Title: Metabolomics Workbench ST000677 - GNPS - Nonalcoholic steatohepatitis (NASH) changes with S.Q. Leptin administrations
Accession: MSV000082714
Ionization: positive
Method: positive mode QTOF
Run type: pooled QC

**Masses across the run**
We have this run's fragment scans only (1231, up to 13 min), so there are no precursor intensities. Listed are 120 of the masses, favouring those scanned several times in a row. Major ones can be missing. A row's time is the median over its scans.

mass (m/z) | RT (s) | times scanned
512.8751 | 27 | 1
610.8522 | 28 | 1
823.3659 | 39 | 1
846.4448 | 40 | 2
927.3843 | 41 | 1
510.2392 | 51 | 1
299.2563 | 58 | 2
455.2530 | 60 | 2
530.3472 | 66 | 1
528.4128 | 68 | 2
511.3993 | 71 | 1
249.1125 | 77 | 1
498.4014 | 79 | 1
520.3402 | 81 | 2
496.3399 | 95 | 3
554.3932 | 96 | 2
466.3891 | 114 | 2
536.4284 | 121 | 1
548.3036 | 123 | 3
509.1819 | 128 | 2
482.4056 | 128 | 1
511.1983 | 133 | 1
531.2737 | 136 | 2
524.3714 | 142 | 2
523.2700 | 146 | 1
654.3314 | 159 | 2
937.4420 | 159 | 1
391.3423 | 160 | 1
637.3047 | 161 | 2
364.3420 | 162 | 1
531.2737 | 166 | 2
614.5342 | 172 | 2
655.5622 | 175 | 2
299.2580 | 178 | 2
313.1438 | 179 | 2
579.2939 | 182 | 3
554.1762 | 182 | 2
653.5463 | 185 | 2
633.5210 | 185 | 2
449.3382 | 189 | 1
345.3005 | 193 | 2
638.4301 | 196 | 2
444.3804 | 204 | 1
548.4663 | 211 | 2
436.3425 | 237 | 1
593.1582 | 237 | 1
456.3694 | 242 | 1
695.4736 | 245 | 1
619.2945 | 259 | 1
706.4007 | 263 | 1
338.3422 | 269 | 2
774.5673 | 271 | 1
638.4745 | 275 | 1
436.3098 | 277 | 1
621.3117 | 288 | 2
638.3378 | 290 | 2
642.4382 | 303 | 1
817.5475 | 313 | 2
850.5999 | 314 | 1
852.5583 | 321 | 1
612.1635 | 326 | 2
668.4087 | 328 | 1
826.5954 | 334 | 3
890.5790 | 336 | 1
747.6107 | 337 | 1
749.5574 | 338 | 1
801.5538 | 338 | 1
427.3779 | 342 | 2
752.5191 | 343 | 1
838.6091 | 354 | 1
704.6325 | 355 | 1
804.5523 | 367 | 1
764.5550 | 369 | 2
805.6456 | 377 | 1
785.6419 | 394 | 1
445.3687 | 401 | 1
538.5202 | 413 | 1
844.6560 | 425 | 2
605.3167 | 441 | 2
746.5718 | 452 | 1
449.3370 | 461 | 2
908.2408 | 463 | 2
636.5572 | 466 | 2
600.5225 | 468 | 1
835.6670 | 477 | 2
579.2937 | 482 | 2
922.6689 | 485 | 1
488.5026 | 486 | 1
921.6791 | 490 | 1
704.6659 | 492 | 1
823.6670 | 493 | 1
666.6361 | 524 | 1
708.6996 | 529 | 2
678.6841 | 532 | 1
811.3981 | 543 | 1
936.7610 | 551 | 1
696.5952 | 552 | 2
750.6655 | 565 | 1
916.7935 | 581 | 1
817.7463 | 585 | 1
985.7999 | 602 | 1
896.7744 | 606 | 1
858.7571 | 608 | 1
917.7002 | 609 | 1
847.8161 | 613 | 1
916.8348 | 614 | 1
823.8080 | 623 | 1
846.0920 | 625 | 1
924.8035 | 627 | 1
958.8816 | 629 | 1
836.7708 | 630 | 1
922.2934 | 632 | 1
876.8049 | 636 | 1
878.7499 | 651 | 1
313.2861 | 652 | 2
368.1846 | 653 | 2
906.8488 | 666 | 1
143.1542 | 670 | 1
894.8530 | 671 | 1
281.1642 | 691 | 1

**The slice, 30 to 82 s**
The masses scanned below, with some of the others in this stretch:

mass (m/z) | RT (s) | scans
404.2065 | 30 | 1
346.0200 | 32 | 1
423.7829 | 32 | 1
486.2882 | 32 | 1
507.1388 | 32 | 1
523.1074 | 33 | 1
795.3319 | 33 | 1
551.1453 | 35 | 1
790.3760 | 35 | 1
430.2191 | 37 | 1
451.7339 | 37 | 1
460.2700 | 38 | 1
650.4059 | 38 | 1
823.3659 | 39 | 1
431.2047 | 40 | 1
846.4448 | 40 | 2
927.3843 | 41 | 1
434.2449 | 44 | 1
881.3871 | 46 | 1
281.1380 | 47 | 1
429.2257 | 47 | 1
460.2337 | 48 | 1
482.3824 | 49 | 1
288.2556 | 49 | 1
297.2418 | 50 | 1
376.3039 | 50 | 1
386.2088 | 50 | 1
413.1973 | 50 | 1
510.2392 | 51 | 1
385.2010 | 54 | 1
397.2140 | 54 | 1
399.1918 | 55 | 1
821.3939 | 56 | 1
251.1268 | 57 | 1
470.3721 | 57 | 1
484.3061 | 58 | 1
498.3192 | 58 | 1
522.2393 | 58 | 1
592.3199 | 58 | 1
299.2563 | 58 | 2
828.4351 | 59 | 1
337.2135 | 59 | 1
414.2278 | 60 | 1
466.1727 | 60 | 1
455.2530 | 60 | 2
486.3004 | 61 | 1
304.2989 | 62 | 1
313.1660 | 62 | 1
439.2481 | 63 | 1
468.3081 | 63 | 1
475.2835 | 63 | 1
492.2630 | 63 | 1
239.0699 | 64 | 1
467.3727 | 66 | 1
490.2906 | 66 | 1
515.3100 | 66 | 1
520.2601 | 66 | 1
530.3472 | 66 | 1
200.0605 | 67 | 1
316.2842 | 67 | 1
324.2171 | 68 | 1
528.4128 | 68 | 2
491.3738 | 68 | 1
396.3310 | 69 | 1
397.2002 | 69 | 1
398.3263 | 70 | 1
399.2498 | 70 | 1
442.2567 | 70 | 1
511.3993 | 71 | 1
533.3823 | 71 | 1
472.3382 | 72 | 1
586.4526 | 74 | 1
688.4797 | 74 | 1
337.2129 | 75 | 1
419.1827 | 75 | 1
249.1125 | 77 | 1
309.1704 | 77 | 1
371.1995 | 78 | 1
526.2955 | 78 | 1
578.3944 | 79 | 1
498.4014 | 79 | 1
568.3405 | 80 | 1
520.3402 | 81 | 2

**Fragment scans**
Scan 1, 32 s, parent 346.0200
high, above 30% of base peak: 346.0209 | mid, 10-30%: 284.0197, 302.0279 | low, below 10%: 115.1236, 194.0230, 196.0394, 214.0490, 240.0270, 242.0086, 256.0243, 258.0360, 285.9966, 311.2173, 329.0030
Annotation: Reads as metal adduct ion.

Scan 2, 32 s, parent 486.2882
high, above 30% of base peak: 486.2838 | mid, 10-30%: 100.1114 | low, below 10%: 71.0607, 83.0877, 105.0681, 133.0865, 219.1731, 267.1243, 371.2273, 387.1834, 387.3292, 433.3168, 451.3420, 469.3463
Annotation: By mass alone: 133.0865 C6H13O3+, 100.1114 C6H14N+, 71.0607 C3H7N2+. No formula scored well. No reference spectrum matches.

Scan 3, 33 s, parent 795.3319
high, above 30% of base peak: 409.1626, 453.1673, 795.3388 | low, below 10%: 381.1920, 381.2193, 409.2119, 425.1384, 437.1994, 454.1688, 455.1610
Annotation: Composition C44H52NaO12+; not identified further.

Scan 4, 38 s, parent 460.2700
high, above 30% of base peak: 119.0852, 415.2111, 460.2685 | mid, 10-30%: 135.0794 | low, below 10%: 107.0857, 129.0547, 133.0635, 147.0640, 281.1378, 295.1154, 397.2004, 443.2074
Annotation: Best ion formula, uncertain: C26H38NO6+.
Peaks:
- 119.0852 C9H11+
- 135.0794 C9H11O+
- 281.1378 C15H21O5+
- 415.2111 C24H31O6+ (C2H7N lost)
- 460.2685 C26H38NO6+ precursor

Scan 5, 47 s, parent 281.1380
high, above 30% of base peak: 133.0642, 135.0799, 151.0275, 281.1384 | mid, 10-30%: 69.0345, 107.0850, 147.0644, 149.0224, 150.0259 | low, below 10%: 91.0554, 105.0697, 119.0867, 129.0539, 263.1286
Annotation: Composition C15H21O5+; not identified further.
Peaks:
- 69.0345 C4H5O+
- 105.0697 C8H9+
- 107.0850 C8H11+
- 129.0539 C6H9O3+
- 133.0642 C9H9O+
- 135.0799 C9H11O+
- 147.0644 C6H11O4+
- 149.0224 C8H5O3+
- 263.1286 C15H19O4+ (H2O lost)
- 281.1384 C15H21O5+ precursor

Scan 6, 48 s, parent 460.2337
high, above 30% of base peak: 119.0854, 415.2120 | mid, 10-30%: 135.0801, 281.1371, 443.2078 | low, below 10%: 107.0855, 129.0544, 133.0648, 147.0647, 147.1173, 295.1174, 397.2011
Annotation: Likely formula C25H30O7 ([M+NH4]+, ion C25H34NO7+).
Peaks:
- 119.0854 C9H11+
- 135.0801 C9H11O+
- 281.1371 C15H21O5+
- 415.2120 C24H31O6+ (CH3NO lost)
- 443.2078 C25H31O7+ (NH3 lost)

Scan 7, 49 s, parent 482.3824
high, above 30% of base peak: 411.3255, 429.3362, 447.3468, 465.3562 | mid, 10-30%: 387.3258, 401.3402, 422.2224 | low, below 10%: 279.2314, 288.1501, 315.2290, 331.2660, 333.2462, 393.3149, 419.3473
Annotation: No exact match. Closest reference: cholestan-6-oxo-3,5-diol (LMST01010126), CC(C)CCCC(C)C1CCC2C3CC(=O)C4(O)CC(O)CCC4(C)C3CCC12C ([M+NH4]+ 436.3785), shifted by +46.0055 (+CH2O2). So [M+NH4]+ of C28H48O5. The scaffold is a hypothesis.
Peaks:
- 401.3402 C27H45O2+
- 411.3255 C28H43O2+
- 429.3362 C28H45O3+ (2 H2O + NH3 lost)
- 447.3468 C28H47O4+ (H2O + NH3 lost)
- 465.3562 C28H49O5+ (NH3 lost)

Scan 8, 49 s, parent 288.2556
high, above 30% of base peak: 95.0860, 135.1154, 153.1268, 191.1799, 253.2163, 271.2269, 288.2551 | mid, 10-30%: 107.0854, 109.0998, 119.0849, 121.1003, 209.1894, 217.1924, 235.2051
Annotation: Composition C16H34NO3+; not identified further.
Peaks:
- 95.0860 C7H11+
- 107.0854 C8H11+
- 119.0849 C9H11+
- 121.1003 C9H13+
- 153.1268 C10H17O+
- 191.1799 C14H23+
- 209.1894 C14H25O+
- 235.2051 C16H27O+ (2 H2O + NH3 lost)
- 253.2163 C16H29O2+ (H2O + NH3 lost)
- 271.2269 C16H31O3+ (NH3 lost)
- 288.2551 C16H34NO3+ precursor

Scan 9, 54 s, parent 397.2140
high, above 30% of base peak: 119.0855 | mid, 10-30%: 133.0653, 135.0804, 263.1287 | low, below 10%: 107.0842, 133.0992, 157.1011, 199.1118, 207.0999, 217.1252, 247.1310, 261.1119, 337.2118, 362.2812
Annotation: By mass alone: 119.0855 C9H11+. Tentative formulas, best first: C23H29N2O4+ 0.17. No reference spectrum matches.

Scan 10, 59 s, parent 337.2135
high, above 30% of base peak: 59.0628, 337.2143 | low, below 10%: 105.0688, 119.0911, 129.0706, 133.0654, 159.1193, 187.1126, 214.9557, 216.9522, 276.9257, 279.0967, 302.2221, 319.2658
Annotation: Best ion formula, uncertain: C18H34KO3+. Another ion of the same compound would help confirm this.

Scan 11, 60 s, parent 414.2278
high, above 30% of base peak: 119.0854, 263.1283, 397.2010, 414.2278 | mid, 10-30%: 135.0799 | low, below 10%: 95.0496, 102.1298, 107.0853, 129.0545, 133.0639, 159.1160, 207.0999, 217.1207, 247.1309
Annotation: Likely formula C24H28O5 ([M+NH4]+, ion C24H32NO5+).
Peaks:
- 107.0853 C8H11+
- 119.0854 C9H11+
- 133.0639 C9H9O+
- 135.0799 C9H11O+
- 247.1309 C15H19O3+
- 263.1283 C15H19O4+
- 397.2010 C24H29O5+ (NH3 lost)
- 414.2278 C24H32NO5+ precursor

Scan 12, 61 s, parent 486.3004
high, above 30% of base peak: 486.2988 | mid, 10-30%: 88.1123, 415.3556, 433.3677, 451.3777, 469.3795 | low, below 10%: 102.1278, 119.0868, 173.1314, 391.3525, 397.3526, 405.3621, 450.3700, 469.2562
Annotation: By mass alone: 102.1278 C6H16N+, 88.1123 C5H14N+. No formula scored well. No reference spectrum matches.

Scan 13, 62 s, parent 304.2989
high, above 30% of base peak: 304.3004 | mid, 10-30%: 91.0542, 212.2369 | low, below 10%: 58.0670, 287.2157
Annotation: Composition C21H38N+; not identified further. Likely class: Benzene and substituted derivatives.
Peaks:
- 91.0542 C7H7+
- 212.2369 C14H30N+ (C7H8 lost)
- 304.3004 C21H38N+ precursor

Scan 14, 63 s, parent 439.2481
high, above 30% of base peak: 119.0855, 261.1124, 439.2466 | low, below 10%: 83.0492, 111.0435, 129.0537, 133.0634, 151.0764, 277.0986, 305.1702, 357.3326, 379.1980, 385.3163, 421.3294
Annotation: Best ion formula, uncertain: C27H35O5+.
Peaks:
- 111.0435 C6H7O2+
- 119.0855 C9H11+
- 261.1124 C15H17O4+
- 439.2466 C27H35O5+ precursor

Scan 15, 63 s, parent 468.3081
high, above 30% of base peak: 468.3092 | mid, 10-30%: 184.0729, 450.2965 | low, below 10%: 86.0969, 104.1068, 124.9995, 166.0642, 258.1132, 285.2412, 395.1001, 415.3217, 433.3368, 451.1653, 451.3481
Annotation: Level 3: LPC 14:0 | C22H46NO7P | [M+H]+.
Peaks:
- 86.0969 C5H12N+
- 104.1068 C5H14NO+
- 124.9995 C2H6O4P+
- 184.0729 C5H15NO4P+
- 285.2412 C17H33O3+
- 450.2965 C22H45NO6P+ (H2O lost)
- 468.3092 C22H47NO7P+ precursor

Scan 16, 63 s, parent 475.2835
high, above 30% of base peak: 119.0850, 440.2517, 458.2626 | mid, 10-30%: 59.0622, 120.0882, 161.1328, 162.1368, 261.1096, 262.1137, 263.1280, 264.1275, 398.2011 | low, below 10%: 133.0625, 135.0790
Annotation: By mass alone: 161.1328 C12H17+, 119.0850 C9H11+. No formula scored well. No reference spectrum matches.

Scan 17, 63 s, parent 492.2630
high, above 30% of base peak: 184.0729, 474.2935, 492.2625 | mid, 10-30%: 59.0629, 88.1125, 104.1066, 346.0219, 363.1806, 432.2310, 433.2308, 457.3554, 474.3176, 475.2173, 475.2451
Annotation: By mass alone: 104.1066 C5H14NO+, 88.1125 C5H14N+. Commonly read as 104.1066 (choline), though other structures fit. No formula scored well. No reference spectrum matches.

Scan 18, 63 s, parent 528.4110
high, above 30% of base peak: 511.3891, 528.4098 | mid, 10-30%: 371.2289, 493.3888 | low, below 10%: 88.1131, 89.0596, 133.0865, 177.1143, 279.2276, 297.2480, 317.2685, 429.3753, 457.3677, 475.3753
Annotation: Best ion formula, uncertain: C26H58NO9+. The call may need more than this one scan.

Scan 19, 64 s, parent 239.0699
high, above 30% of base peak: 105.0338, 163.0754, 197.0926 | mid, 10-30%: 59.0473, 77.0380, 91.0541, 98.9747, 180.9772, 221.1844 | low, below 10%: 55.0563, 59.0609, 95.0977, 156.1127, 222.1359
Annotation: Best ion formula, uncertain: C15H11O3+. The call may need more than this one scan.

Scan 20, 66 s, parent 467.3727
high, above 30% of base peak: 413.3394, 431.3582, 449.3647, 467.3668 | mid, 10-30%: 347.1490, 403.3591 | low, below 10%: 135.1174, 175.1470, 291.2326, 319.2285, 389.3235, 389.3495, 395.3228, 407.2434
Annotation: Mass differences fit 3 H2O to 413.3394. By mass alone: 135.1174 C10H15+. No formula scored well. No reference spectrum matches.

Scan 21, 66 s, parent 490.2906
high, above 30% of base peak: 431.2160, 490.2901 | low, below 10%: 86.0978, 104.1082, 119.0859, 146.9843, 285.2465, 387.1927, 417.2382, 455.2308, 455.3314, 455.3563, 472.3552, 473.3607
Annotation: Elutes with scan 15, and the two masses fit one molecule, C22H46NO7P, as [M+H]+ there and [M+Na]+ here. A weak lead: LPC 14:0, C22H46NO7P, [M+Na]+.
Peaks:
- 146.9843 C4H4O4P+
- 431.2160 C19H37NaO7P+ (C3H9N lost)
- 490.2901 C22H46NNaO7P+ precursor

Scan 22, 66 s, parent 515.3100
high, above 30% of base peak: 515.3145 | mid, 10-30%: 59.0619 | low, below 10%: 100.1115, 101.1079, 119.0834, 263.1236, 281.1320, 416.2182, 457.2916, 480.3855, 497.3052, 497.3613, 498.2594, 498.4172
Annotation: By mass alone: 101.1079 C5H13N2+, 100.1115 C6H14N+. No formula scored well. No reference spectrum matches.

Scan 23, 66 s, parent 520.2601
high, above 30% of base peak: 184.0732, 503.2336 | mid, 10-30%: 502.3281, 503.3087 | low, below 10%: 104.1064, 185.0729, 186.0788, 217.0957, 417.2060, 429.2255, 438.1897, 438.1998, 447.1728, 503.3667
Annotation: Mass differences fit NH3 to 503.2336. Tentative formulas, best first: C27H36F2N3O5+ 0.14. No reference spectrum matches.

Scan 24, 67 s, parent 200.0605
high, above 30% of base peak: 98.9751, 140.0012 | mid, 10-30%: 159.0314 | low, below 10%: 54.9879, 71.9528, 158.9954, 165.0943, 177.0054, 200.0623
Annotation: Likely calcium adduct ion: CaC7H14NO3+.

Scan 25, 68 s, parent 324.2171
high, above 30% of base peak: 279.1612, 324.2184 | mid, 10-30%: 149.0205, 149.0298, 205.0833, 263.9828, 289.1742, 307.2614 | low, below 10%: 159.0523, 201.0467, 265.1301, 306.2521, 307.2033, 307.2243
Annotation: Composition C18H30NO4+; not identified further. A better scan would help confirm this.

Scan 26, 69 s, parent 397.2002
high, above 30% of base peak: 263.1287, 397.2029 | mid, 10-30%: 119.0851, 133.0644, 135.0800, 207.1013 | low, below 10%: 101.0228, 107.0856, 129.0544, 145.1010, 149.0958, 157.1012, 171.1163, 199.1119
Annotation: Best ion formula, uncertain: C24H29O5+.
Candidates for C24H30O6 [M+H-H2O]+, with the chance of each:
- Dimethyldibenzylidene sorbitol, Cc1ccc(C2OC3COC(c4ccc(C)c(C)c4)OC3C(C(O)CO)O2)cc1C: 10%
- Cc1cc(C)cc(C2OC3COC(c4cc(C)cc(C)c4)OC3C(C(O)CO)O2)c1: 3%
- none of these: 87%
Peaks:
- 101.0228 C4H5O3+
- 107.0856 C8H11+
- 119.0851 C9H11+
- 129.0544 C6H9O3+
- 133.0644 C9H9O+
- 135.0800 C9H11O+
- 145.1010 C11H13+
- 149.0958 C10H13O+
- 157.1012 C12H13+
- 171.1163 C13H15+
- 199.1119 C14H15O+
- 207.1013 C12H15O3+
- 263.1287 C15H19O4+
- 397.2029 C24H29O5+ precursor

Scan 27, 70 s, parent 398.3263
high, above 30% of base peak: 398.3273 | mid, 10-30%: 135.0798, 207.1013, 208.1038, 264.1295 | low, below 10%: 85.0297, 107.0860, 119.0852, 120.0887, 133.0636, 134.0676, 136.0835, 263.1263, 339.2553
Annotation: Best ion formula, uncertain: C23H44NO4+.

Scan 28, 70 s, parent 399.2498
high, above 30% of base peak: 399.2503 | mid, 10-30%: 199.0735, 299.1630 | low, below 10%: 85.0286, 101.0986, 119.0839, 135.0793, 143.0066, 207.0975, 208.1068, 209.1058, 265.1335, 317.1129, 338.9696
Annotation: Tentatively Tri(butoxyethyl)phosphate, CCCCOCCOP(=O)(OCCOCCCC)OCCOCCCC (C18H39O7P, [M+H]+). Likely class: Organic phosphoric acids and derivatives.
Candidates for C18H39O7P [M+H]+, with the chance of each:
- Tri(butoxyethyl)phosphate, CCCCOCCOP(=O)(OCCOCCCC)OCCOCCCC: 71%
- tris[1-(2-methylpropoxy)ethyl] phosphate, CC(C)COC(C)OP(=O)(OC(C)OCC(C)C)OC(C)OCC(C)C: 8%
- none of these: 21%
Peaks:
- 85.0286 C4H5O2+
- 135.0793 C9H11O+
- 199.0735 C6H16O5P+
- 299.1630 C12H28O6P+
- 399.2503 C18H40O7P+ precursor

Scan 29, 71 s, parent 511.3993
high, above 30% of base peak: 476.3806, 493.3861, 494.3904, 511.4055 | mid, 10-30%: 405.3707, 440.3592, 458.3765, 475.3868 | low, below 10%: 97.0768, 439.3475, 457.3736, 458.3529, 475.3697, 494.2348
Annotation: Mass differences fit H2O to 493.3861. By mass alone: 97.0768 C5H9N2+. No formula scored well. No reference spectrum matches.

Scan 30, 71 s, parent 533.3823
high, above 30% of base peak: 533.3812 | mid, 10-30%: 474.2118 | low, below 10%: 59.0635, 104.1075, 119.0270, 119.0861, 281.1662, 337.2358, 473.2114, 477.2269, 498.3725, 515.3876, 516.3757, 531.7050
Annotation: By mass alone: 119.0861 C9H11+, 104.1075 C5H14NO+. Commonly read as 104.1075 (choline), though other structures fit. No formula scored well. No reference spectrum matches.

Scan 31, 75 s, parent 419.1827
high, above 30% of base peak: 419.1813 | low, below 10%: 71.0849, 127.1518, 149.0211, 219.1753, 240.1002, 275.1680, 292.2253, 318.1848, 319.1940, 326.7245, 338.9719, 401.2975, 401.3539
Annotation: Best ion formula, uncertain: C24H28NaO5+. Another ion of the same compound would help confirm this.

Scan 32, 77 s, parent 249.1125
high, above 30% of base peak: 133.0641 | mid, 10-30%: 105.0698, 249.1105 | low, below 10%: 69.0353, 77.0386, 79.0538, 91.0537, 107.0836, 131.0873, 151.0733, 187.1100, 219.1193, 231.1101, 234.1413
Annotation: Composition C14H17O4+; not identified further.
Peaks:
- 105.0698 C8H9+
- 133.0641 C9H9O+
- 249.1105 C14H17O4+ precursor

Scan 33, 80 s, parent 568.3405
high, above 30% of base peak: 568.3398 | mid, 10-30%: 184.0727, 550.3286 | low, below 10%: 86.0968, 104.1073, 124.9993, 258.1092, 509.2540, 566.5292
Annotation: lysophosphatidylcholine; LPC 22:6; C30H50NO7P; [M+H]+.
Peaks:
- 104.1073 C5H14NO+
- 124.9993 C2H6O4P+
- 184.0727 C5H15NO4P+
- 550.3286 C30H49NO6P+ (H2O lost)
- 568.3398 C30H51NO7P+ precursor

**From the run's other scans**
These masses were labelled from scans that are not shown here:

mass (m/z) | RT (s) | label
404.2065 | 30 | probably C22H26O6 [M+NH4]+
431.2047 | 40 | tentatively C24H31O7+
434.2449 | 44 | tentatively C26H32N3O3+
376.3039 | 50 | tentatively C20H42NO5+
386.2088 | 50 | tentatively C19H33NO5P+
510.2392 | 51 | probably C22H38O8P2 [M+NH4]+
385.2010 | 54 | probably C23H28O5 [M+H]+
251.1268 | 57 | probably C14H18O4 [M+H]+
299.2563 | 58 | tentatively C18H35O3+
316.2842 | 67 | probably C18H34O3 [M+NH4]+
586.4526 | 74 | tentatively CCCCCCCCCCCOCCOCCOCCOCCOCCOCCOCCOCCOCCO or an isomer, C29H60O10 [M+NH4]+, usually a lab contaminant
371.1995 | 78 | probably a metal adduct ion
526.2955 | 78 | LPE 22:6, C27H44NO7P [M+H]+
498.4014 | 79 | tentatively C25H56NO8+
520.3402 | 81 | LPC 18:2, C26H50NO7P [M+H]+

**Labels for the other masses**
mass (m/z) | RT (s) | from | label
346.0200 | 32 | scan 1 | probably a metal adduct ion
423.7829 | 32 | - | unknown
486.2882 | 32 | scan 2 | unknown
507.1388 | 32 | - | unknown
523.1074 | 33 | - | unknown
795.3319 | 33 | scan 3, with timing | probably [2M+Na]+ of the molecule that gives 404.2065 (C22H26O6)
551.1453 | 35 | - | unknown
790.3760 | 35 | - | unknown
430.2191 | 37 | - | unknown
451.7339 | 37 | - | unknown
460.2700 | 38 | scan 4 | tentatively C26H38NO6+
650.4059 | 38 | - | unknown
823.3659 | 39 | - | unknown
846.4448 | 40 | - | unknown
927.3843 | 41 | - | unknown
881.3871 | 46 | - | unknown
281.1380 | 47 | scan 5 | C15H21O5+
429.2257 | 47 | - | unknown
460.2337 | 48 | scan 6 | probably C25H30O7 [M+NH4]+
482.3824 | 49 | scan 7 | probably C28H48O5 [M+NH4]+
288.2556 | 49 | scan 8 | C16H34NO3+
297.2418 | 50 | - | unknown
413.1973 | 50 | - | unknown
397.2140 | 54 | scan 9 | unknown
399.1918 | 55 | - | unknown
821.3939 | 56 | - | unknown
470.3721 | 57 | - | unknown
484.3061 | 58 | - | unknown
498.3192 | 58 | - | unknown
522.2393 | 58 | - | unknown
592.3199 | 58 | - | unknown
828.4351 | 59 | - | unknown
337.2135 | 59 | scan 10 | tentatively C18H34KO3+
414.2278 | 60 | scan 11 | probably C24H28O5 [M+NH4]+
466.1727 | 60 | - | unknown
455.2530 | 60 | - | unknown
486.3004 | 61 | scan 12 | unknown
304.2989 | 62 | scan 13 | C21H38N+
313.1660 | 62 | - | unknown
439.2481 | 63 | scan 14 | tentatively C27H35O5+
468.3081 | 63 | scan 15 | LPC 14:0, C22H46NO7P [M+H]+
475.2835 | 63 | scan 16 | unknown
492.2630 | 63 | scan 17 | unknown
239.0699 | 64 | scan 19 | tentatively C15H11O3+
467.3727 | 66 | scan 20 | unknown
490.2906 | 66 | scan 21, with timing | probably [M+Na]+ of the molecule that gives 468.3081 (LPC 14:0)
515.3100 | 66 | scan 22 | unknown
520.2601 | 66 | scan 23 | unknown
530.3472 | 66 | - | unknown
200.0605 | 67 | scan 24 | probably a calcium adduct ion
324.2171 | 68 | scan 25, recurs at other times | probably C18H30NO4+ (perhaps background, or a peak's tail)
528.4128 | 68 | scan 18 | tentatively C26H58NO9+
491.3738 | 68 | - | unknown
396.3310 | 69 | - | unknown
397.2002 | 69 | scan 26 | tentatively C24H29O5+
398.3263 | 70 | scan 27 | tentatively C23H44NO4+
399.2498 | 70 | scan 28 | tentatively Tri(butoxyethyl)phosphate, C18H39O7P [M+H]+, usually a lab contaminant
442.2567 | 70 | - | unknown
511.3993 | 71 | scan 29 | unknown
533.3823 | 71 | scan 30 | unknown
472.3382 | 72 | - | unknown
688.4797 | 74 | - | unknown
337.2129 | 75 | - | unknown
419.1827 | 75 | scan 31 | tentatively C24H28NaO5+
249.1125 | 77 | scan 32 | C14H17O4+
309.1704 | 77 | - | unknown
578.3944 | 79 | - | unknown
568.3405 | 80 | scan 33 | LPC 22:6, C30H50NO7P [M+H]+

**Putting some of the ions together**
- At 30 s, 2 masses probably come from one molecule, C22H26O6: 404.2065 [M+NH4]+ and 795.3319 [2M+Na]+.
- At 63 s, 2 masses probably come from one molecule, LPC 14:0 (C22H46NO7P): 468.3081 [M+H]+ and 490.2906 [M+Na]+.